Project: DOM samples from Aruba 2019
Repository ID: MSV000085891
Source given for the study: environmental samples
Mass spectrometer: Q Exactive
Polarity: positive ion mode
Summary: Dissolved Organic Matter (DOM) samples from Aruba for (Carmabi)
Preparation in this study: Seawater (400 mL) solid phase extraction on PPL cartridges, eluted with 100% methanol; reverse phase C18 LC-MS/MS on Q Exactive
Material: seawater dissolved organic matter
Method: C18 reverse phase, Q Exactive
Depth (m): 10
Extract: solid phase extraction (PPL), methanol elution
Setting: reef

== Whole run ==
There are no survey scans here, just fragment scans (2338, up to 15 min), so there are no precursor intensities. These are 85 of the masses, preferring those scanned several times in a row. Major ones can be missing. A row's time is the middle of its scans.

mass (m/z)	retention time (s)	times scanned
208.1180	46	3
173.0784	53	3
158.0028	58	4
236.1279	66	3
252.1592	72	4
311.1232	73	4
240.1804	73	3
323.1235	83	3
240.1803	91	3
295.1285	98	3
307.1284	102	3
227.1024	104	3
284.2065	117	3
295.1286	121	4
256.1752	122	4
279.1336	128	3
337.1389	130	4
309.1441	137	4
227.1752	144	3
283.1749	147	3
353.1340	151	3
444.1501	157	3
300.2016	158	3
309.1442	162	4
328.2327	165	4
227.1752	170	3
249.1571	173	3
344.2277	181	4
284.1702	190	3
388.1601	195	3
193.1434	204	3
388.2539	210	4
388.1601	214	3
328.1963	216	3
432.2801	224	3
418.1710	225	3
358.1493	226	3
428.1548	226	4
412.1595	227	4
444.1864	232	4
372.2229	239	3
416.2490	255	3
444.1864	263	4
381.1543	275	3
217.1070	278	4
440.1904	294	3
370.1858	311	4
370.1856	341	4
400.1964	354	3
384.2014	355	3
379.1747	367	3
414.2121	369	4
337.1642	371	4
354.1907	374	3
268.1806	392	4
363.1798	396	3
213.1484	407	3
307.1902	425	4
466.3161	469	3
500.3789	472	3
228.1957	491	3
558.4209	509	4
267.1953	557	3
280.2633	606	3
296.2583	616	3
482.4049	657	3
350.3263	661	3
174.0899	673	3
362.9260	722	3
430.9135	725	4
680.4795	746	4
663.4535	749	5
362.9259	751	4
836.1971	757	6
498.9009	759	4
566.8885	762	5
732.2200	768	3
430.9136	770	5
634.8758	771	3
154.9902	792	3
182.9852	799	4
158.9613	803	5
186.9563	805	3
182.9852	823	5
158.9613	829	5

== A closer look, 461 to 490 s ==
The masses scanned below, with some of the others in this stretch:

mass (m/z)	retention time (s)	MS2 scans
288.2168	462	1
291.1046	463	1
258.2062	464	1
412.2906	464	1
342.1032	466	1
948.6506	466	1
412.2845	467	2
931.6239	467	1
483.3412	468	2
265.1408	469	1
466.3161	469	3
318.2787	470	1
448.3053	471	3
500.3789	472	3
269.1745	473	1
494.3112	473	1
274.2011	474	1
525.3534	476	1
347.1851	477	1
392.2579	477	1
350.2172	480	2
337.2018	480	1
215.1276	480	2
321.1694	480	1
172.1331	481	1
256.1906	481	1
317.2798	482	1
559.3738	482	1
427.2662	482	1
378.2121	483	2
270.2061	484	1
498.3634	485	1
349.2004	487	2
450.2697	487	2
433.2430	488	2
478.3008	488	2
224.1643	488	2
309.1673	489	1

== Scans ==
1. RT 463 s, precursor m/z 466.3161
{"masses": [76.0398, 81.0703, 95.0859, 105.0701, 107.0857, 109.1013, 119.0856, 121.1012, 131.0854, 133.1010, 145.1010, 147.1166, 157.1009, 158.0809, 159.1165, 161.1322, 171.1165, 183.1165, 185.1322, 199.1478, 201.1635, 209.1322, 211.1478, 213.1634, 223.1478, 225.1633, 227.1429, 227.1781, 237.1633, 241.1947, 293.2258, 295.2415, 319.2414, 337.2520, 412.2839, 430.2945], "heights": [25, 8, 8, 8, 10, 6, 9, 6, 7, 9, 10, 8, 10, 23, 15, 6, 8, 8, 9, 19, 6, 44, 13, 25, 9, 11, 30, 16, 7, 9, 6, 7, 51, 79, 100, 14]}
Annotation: Neutral formula C26H43NO6 ([M+H]+); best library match glycocholic acid, SMILES CC(CCC(=O)NCC(=O)O)C1CCC2C3C(O)CC4CC(O)CCC4(C)C3CC(O)C12C. Belongs to Lipids and lipid-like molecules > Steroids and steroid derivatives.
Fragment ions: 76.0398 C2H6NO2+ | 81.0703 C6H9+ | 95.0859 C7H11+ | 105.0701 C8H9+ | 107.0857 C8H11+ | 109.1013 C8H13+ | 119.0856 C9H11+ | 121.1012 C9H13+ | 131.0854 C10H11+ | 133.1010 C10H13+ | 145.1010 C11H13+ | 147.1166 C11H15+ | 157.1009 C12H13+ | 158.0809 C7H12NO3+ | 159.1165 C12H15+ | 161.1322 C12H17+ | 171.1165 C13H15+ | 183.1165 C14H15+ | 185.1322 C14H17+ | 199.1478 C15H19+ | 201.1635 C15H21+ | 209.1322 C16H17+ | 211.1478 C16H19+ | 213.1634 C16H21+ | 223.1478 C17H19+ | 225.1633 C17H21+ | 227.1429 C16H19O+ | 237.1633 C18H21+ | 241.1947 C18H25+ | 319.2414 C24H31+ | 337.2520 C24H33O+ | 412.2839 C26H38NO3+ loss of 3 H2O | 430.2945 C26H40NO4+ loss of 2 H2O

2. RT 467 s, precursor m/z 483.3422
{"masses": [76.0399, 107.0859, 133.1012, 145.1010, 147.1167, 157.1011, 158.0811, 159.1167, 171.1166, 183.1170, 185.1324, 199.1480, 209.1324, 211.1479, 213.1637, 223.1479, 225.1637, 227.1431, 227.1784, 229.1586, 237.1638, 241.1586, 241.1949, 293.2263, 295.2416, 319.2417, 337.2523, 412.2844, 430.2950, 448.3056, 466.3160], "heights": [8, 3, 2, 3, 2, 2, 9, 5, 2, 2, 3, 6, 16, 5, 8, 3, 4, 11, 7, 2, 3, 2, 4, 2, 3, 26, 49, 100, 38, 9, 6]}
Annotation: Comes out with scan 1, and together they fit one molecule, C26H43NO6, as [M+H]+ there and [M+NH4]+ here. Formula C26H43NO6, ion [M+NH4]+. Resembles glycocholic acid (CC(CCC(=O)NCC(=O)O)C1CCC2C3C(O)CC4CC(O)CCC4(C)C3CC(O)C12C) but not peak for peak; possibly an isomer. Class: Lipids and lipid-like molecules / Steroids and steroid derivatives.
Fragment ions: 76.0399 C2H6NO2+ | 107.0859 C8H11+ | 133.1012 C10H13+ | 145.1010 C11H13+ | 147.1167 C11H15+ | 157.1011 C12H13+ | 158.0811 C7H12NO3+ | 159.1167 C12H15+ | 185.1324 C14H17+ | 199.1480 C15H19+ | 209.1324 C16H17+ | 211.1479 C16H19+ | 213.1637 C16H21+ | 223.1479 C17H19+ | 225.1637 C17H21+ | 227.1431 C16H19O+ | 229.1586 C16H21O+ | 237.1638 C18H21+ | 241.1586 C17H21O+ | 241.1949 C18H25+ | 319.2417 C24H31+ | 337.2523 C24H33O+ | 412.2844 C26H38NO3+ | 430.2950 C26H40NO4+ loss of 2 H2O + NH3

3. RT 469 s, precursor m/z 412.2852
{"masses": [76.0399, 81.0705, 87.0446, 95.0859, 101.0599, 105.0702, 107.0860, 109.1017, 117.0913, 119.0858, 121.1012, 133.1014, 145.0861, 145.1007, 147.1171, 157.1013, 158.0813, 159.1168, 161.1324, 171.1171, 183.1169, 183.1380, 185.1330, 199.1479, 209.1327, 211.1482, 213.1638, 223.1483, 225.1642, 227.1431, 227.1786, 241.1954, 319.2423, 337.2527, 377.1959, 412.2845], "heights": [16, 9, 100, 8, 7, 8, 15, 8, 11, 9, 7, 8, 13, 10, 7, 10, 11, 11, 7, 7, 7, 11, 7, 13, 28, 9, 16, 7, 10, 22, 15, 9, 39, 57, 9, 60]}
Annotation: Composition C26H38NO3+; not identified further. Likely class: Steroids and steroid derivatives. Possibly formed in the source.
Fragment ions: 76.0399 C2H6NO2+ | 81.0705 C6H9+ | 87.0446 C4H7O2+ | 95.0859 C7H11+ | 101.0599 C5H9O2+ | 105.0702 C8H9+ | 107.0860 C8H11+ | 109.1017 C8H13+ | 117.0913 C6H13O2+ | 119.0858 C9H11+ | 121.1012 C9H13+ | 133.1014 C10H13+ | 145.0861 C7H13O3+ | 145.1007 C11H13+ | 147.1171 C11H15+ | 157.1013 C12H13+ | 158.0813 C7H12NO3+ | 159.1168 C12H15+ | 161.1324 C12H17+ | 171.1171 C13H15+ | 183.1169 C14H15+ | 183.1380 C11H19O2+ | 185.1330 C14H17+ | 199.1479 C15H19+ | 209.1327 C16H17+ | 211.1482 C16H19+ | 213.1638 C16H21+ loss of C10H17NO3 | 223.1483 C17H19+ loss of C9H19NO3 | 225.1642 C17H21+ loss of C9H17NO3 | 227.1431 C16H19O+ loss of C10H19NO2 | 241.1954 C18H25+ loss of C8H13NO3 | 319.2423 C24H31+ loss of C2H7NO3 | 337.2527 C24H33O+ loss of C2H5NO2 | 412.2845 C26H38NO3+ precursor

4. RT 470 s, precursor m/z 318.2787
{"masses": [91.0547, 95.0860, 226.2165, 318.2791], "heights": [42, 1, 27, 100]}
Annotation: Composition C21H36NO+; not identified further. Likely class: Benzene and substituted derivatives.
Fragment ions: 91.0547 C7H7+ | 226.2165 C14H28NO+ loss of C7H8 | 318.2791 C21H36NO+ precursor

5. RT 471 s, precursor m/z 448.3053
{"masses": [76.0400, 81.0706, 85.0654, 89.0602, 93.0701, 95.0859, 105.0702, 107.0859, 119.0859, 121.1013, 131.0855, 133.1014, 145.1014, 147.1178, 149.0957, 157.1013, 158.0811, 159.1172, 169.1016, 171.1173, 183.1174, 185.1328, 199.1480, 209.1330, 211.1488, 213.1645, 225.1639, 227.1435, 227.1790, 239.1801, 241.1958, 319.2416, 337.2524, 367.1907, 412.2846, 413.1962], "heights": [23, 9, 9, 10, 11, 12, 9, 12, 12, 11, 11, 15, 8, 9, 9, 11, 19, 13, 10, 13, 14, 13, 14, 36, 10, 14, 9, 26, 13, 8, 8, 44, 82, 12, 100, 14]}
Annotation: Appears at about the same time as scan 1, and the two masses fit one molecule, C26H43NO6, as [M+H]+ there and [M+H-H2O]+ here. So this ion is probably C26H42NO5+.
Fragment ions: 76.0400 C2H6NO2+ | 81.0706 C6H9+ | 85.0654 C5H9O+ | 93.0701 C7H9+ | 95.0859 C7H11+ | 105.0702 C8H9+ | 107.0859 C8H11+ | 119.0859 C9H11+ | 121.1013 C9H13+ | 131.0855 C10H11+ | 133.1014 C10H13+ | 145.1014 C11H13+ | 147.1178 C11H15+ | 149.0957 C10H13O+ | 157.1013 C12H13+ | 158.0811 C7H12NO3+ | 159.1172 C12H15+ | 169.1016 C13H13+ | 171.1173 C13H15+ | 183.1174 C14H15+ | 185.1328 C14H17+ | 199.1480 C15H19+ | 209.1330 C16H17+ | 211.1488 C16H19+ | 213.1645 C16H21+ | 225.1639 C17H21+ | 227.1435 C16H19O+ | 227.1790 C17H23+ | 239.1801 C18H23+ | 241.1958 C18H25+ | 319.2416 C24H31+ | 337.2524 C24H33O+ | 412.2846 C26H38NO3+ loss of 2 H2O

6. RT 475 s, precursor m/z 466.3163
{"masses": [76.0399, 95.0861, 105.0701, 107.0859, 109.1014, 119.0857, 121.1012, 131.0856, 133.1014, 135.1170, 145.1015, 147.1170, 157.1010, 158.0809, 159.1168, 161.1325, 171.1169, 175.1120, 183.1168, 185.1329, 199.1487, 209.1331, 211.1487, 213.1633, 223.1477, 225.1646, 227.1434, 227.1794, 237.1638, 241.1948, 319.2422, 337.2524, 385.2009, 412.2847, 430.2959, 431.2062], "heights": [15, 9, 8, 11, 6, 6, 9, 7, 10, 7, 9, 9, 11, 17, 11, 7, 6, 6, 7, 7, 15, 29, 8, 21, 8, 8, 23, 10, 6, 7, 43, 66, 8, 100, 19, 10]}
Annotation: C26H43NO6, seen as [M+H]+. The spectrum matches glycocholic acid, C1CC2(C)C(CC1O)CC(O)C1C2CC(O)C2(C)C(C(C)CCC(=O)NCC(=O)O)CCC12 (MSI level 2).
Fragment ions: 76.0399 C2H6NO2+ | 95.0861 C7H11+ | 105.0701 C8H9+ | 107.0859 C8H11+ | 109.1014 C8H13+ | 119.0857 C9H11+ | 121.1012 C9H13+ | 131.0856 C10H11+ | 133.1014 C10H13+ | 135.1170 C10H15+ | 145.1015 C11H13+ | 147.1170 C11H15+ | 157.1010 C12H13+ | 158.0809 C7H12NO3+ | 159.1168 C12H15+ | 161.1325 C12H17+ | 171.1169 C13H15+ | 183.1168 C14H15+ | 185.1329 C14H17+ | 199.1487 C15H19+ | 209.1331 C16H17+ | 211.1487 C16H19+ | 213.1633 C16H21+ | 223.1477 C17H19+ | 225.1646 C17H21+ | 227.1434 C16H19O+ | 227.1794 C17H23+ | 237.1638 C18H21+ | 241.1948 C18H25+ | 319.2422 C24H31+ | 337.2524 C24H33O+ | 412.2847 C26H38NO3+ loss of 3 H2O | 430.2959 C26H40NO4+ loss of 2 H2O

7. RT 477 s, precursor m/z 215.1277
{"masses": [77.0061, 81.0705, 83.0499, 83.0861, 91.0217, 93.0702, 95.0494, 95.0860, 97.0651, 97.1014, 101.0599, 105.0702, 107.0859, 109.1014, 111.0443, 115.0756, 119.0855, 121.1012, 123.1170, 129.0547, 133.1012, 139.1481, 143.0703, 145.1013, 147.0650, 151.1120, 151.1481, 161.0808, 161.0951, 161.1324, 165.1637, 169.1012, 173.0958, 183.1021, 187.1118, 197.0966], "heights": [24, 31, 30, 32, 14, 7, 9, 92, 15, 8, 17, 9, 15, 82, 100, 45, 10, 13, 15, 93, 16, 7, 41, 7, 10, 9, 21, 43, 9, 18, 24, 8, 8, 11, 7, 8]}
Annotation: Composition C11H19O4+; not identified further.
Fragment ions: 81.0705 C6H9+ loss of C5H10O4 | 83.0499 C5H7O+ loss of C6H12O3 | 83.0861 C6H11+ loss of C5H8O4 | 93.0702 C7H9+ loss of C4H10O4 | 95.0494 C6H7O+ loss of C5H12O3 | 95.0860 C7H11+ loss of C4H8O4 | 97.0651 C6H9O+ loss of C5H10O3 | 97.1014 C7H13+ loss of C4H6O4 | 101.0599 C5H9O2+ loss of C6H10O2 | 105.0702 C8H9+ | 107.0859 C8H11+ loss of C3H8O4 | 109.1014 C8H13+ loss of C3H6O4 | 111.0443 C6H7O2+ loss of C5H12O2 | 115.0756 C6H11O2+ loss of C5H8O2 | 119.0855 C9H11+ | 121.1012 C9H13+ loss of C2H6O4 | 123.1170 C9H15+ loss of C2H4O4 | 129.0547 C6H9O3+ loss of C5H10O | 133.1012 C10H13+ | 143.0703 C7H11O3+ loss of C4H8O | 147.0650 C6H11O4+ loss of C5H8 | 151.1120 C10H15O+ loss of CH2O2 + H2O | 161.0808 C7H13O4+ loss of C4H6 | 183.1021 C10H15O3+ loss of CH4O

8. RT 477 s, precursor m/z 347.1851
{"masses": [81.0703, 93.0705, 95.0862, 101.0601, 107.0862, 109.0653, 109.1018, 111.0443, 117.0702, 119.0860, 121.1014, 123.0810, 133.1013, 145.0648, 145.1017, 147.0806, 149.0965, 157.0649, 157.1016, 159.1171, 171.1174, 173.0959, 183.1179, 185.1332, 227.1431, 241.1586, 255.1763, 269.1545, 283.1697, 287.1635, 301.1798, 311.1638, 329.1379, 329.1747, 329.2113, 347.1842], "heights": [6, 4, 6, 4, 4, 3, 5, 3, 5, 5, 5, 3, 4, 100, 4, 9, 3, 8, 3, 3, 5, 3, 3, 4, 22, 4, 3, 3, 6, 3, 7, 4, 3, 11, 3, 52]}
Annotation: Composition C20H27O5+; not identified further.
Fragment ions: 81.0703 C6H9+ | 93.0705 C7H9+ | 95.0862 C7H11+ | 107.0862 C8H11+ | 109.1018 C8H13+ | 117.0702 C9H9+ | 119.0860 C9H11+ | 121.1014 C9H13+ | 133.1013 C10H13+ | 145.0648 C10H9O+ | 145.1017 C11H13+ | 147.0806 C10H11O+ | 157.0649 C11H9O+ loss of C9H18O4 | 171.1174 C13H15+ loss of C7H12O5 | 227.1431 C16H19O+ loss of C4H8O4 | 283.1697 C19H23O2+ loss of CH2O2 + H2O | 301.1798 C19H25O3+ loss of CH2O2 | 329.1747 C20H25O4+ loss of H2O | 347.1842 C20H27O5+ precursor

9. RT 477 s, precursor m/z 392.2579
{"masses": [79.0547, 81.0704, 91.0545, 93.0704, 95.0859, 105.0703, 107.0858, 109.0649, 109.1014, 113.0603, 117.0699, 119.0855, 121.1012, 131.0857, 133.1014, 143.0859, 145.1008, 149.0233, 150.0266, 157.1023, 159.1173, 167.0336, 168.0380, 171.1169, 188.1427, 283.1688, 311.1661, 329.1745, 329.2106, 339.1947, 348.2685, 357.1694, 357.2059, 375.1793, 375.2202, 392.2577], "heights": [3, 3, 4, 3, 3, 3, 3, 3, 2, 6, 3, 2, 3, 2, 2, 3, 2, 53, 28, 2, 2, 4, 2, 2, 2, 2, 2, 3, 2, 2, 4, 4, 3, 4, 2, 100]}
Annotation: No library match. No confident formula. Low-mass fragments fit 143.0859 C11H11+, 117.0699 C9H9+, 113.0603 C6H9O2+, 109.0649 C7H9O+, 107.0858 C8H11+, 105.0703 C8H9+, 95.0859 C7H11+, 93.0704 C7H9+, 91.0545 C7H7+, 81.0704 C6H9+.

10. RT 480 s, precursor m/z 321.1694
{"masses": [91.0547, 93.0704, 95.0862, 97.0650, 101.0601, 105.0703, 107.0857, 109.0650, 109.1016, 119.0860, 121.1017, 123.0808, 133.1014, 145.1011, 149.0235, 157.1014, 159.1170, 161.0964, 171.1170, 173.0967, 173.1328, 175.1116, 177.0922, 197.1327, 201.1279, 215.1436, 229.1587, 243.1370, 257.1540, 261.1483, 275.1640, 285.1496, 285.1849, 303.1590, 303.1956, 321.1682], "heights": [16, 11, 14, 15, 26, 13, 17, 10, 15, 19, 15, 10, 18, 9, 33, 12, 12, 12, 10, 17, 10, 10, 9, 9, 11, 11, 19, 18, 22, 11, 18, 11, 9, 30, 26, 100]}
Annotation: Composition C18H25O5+; not identified further.
Fragment ions: 91.0547 C7H7+ | 93.0704 C7H9+ | 95.0862 C7H11+ | 97.0650 C6H9O+ | 101.0601 C5H9O2+ | 105.0703 C8H9+ | 107.0857 C8H11+ | 109.0650 C7H9O+ | 109.1016 C8H13+ | 119.0860 C9H11+ | 121.1017 C9H13+ | 123.0808 C8H11O+ loss of C10H14O4 | 133.1014 C10H13+ loss of C8H12O5 | 145.1011 C11H13+ loss of C7H12O5 | 149.0235 C8H5O3+ loss of C10H20O2 | 157.1014 C12H13+ loss of C6H12O5 | 159.1170 C12H15+ loss of C6H10O5 | 161.0964 C11H13O+ loss of C7H12O4 | 171.1170 C13H15+ loss of C5H10O5 | 173.0967 C12H13O+ loss of C6H12O4 | 173.1328 C13H17+ loss of C5H8O5 | 175.1116 C12H15O+ loss of C6H10O4 | 177.0922 C11H13O2+ loss of C7H12O3 | 197.1327 C15H17+ loss of C3H8O5 | 201.1279 C14H17O+ loss of C4H8O4 | 215.1436 C15H19O+ loss of C3H6O4 | 229.1587 C16H21O+ loss of C2H4O4 | 257.1540 C17H21O2+ loss of CH2O2 + H2O | 261.1483 C16H21O3+ loss of C2H4O2 | 275.1640 C17H23O3+ loss of CH2O2 | 285.1496 C18H21O3+ loss of 2 H2O | 303.1590 C18H23O4+ loss of H2O | 321.1682 C18H25O5+ precursor

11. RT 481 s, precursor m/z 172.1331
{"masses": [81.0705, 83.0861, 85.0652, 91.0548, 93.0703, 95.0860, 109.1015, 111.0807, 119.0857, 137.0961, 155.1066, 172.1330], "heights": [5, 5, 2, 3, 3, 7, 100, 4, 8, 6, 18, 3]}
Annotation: Composition C9H18NO2+; not identified further.
Fragment ions: 81.0705 C6H9+ loss of C3H9NO2 | 83.0861 C6H11+ loss of C3H7NO2 | 95.0860 C7H11+ loss of C2H7NO2 | 109.1015 C8H13+ loss of CH5NO2 | 111.0807 C7H11O+ loss of C2H7NO | 119.0857 C9H11+ loss of 2 H2O + NH3 | 137.0961 C9H13O+ loss of H2O + NH3 | 155.1066 C9H15O2+ loss of NH3 | 172.1330 C9H18NO2+ precursor

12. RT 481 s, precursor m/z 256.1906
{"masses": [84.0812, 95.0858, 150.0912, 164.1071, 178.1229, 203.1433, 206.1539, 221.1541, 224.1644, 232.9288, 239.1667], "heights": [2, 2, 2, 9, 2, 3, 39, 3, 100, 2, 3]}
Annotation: Ion C14H26NO3+, likely [M+H]+ of C14H25NO3; structure open.
Fragment ions: 206.1539 C13H20NO+ | 224.1644 C13H22NO2+ loss of CH4O

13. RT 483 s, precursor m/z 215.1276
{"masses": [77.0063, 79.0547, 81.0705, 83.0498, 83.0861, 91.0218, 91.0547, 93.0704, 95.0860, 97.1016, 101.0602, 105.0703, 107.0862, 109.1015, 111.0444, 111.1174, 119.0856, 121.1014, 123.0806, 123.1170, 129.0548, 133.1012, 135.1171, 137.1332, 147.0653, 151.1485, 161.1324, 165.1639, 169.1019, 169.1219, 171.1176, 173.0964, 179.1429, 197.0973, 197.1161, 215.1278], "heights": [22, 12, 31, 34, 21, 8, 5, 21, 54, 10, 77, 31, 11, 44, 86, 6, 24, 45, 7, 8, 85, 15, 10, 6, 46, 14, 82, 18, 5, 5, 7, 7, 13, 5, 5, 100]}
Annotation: Composition C11H19O4+; not identified further.
Fragment ions: 79.0547 C6H7+ loss of C5H12O4 | 81.0705 C6H9+ loss of C5H10O4 | 83.0498 C5H7O+ loss of C6H12O3 | 83.0861 C6H11+ loss of C5H8O4 | 91.0547 C7H7+ | 93.0704 C7H9+ loss of C4H10O4 | 95.0860 C7H11+ loss of C4H8O4 | 97.1016 C7H13+ loss of C4H6O4 | 101.0602 C5H9O2+ loss of C6H10O2 | 105.0703 C8H9+ | 107.0862 C8H11+ loss of C3H8O4 | 109.1015 C8H13+ loss of C3H6O4 | 111.0444 C6H7O2+ loss of C5H12O2 | 111.1174 C8H15+ loss of C3H4O4 | 119.0856 C9H11+ | 121.1014 C9H13+ loss of C2H6O4 | 123.0806 C8H11O+ loss of C3H8O3 | 123.1170 C9H15+ loss of C2H4O4 | 129.0548 C6H9O3+ loss of C5H10O | 133.1012 C10H13+ | 135.1171 C10H15+ loss of CH4O4 | 137.1332 C10H17+ loss of CH2O4 | 147.0653 C6H11O4+ loss of C5H8 | 169.1219 C10H17O2+ loss of CH2O2 | 215.1278 C11H19O4+ precursor

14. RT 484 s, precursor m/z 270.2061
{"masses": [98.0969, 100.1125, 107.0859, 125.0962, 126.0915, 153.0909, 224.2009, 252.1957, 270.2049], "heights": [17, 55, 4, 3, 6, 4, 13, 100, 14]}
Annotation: Ion C15H28NO3+, likely [M+H]+ of C15H27NO3; structure open.
Fragment ions: 98.0969 C6H12N+ loss of C9H16O3 | 100.1125 C6H14N+ loss of C9H14O3 | 107.0859 C8H11+ loss of C7H17NO3 | 126.0915 C7H12NO+ loss of C8H16O2 | 224.2009 C14H26NO+ loss of CH2O2 | 252.1957 C15H26NO2+ loss of H2O | 270.2049 C15H28NO3+ precursor
Chance of each structure for C15H27NO3 [M+H]+: O=C(O)CCCCCCCC(=O)N1CCCCCC1 (in silico) (0.12) | something else (0.88)

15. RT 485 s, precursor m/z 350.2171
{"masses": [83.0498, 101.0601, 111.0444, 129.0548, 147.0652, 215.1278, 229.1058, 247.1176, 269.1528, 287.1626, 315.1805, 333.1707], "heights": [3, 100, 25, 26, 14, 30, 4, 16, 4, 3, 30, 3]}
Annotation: Ion C16H32NO7+, likely [M+NH4]+ of C16H28O7; structure open.
Fragment ions: 101.0601 C5H9O2+ | 111.0444 C6H7O2+ | 129.0548 C6H9O3+ | 147.0652 C6H11O4+ | 215.1278 C11H19O4+ loss of C5H13NO3 | 247.1176 C11H19O6+ loss of C5H13NO | 315.1805 C16H27O6+ loss of H2O + NH3

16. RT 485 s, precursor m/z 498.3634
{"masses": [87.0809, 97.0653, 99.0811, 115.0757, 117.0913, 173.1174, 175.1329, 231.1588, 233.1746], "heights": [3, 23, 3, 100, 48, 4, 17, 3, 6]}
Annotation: Ion C24H52NO9+, likely [M+NH4]+ of C24H48O9; structure open.
Fragment ions: 97.0653 C6H9O+ | 115.0757 C6H11O2+ | 117.0913 C6H13O2+ | 175.1329 C9H19O3+ | 233.1746 C12H25O4+

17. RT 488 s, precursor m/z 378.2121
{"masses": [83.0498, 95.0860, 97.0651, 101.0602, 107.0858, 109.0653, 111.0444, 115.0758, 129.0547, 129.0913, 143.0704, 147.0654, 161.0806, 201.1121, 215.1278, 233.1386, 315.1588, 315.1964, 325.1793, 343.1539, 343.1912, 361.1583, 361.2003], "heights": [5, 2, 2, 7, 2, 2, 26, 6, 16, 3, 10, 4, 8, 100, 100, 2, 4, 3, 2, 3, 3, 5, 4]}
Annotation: Ion C17H32NO8+, likely [M+NH4]+ of C17H28O8; structure open. Likely class: Carboxylic acids and derivatives.
Fragment ions: 83.0498 C5H7O+ | 101.0602 C5H9O2+ | 111.0444 C6H7O2+ | 115.0758 C6H11O2+ | 129.0547 C6H9O3+ | 143.0704 C7H11O3+ | 147.0654 C6H11O4+ | 161.0806 C7H13O4+ | 201.1121 C10H17O4+ loss of C7H15NO4 | 215.1278 C11H19O4+ loss of C6H13NO4

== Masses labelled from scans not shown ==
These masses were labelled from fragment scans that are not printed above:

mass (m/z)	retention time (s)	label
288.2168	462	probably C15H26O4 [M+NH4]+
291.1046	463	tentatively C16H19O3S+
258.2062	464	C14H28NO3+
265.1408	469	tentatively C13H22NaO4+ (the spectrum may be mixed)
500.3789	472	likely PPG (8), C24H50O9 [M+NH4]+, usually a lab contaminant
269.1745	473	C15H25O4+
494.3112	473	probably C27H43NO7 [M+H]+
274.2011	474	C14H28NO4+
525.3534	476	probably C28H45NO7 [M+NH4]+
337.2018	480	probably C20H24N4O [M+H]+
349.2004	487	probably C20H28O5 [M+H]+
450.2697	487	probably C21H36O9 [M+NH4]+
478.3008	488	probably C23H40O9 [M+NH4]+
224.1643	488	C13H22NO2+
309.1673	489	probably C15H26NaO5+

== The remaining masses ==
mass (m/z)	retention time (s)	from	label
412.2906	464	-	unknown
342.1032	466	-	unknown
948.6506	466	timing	probably [2M+NH4]+ of the molecule that gives 466.3161 (putatively glycocholic acid)
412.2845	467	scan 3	C26H38NO3+
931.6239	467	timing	probably [2M+H]+ of the molecule that gives 466.3161 (putatively glycocholic acid)
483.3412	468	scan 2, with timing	probably [M+NH4]+ of the molecule that gives 466.3161 (putatively glycocholic acid)
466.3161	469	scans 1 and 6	putatively glycocholic acid, C26H43NO6 [M+H]+
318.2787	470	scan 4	C21H36NO+
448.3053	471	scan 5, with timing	probably [M+H-H2O]+ of the molecule that gives 466.3161 (putatively glycocholic acid)
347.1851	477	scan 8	C20H27O5+
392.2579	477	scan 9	unknown
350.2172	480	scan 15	probably C16H28O7 [M+NH4]+
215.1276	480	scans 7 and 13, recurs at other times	C11H19O4+ (perhaps background, or a peak's tail)
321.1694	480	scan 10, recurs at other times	C18H25O5+ (perhaps background, or a peak's tail)
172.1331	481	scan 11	C9H18NO2+
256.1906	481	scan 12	probably C14H25NO3 [M+H]+
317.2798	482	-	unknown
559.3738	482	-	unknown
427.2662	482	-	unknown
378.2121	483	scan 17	probably C17H28O8 [M+NH4]+
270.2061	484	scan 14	probably C15H27NO3 [M+H]+
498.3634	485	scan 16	probably C24H48O9 [M+NH4]+
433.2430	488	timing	probably [M+H]+ of the molecule that gives 450.2697 (C21H36O9)

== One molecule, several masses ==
- At 469 s, 5 masses probably come from one molecule, putatively glycocholic acid (C26H43NO6): 466.3161 [M+H]+, 483.3412 [M+NH4]+, 448.3053 [M+H-H2O]+, 931.6239 [2M+H]+ and 948.6506 [2M+NH4]+.
- At 487 s, 2 masses probably come from one molecule, C21H36O9: 450.2697 [M+NH4]+ and 433.2430 [M+H]+.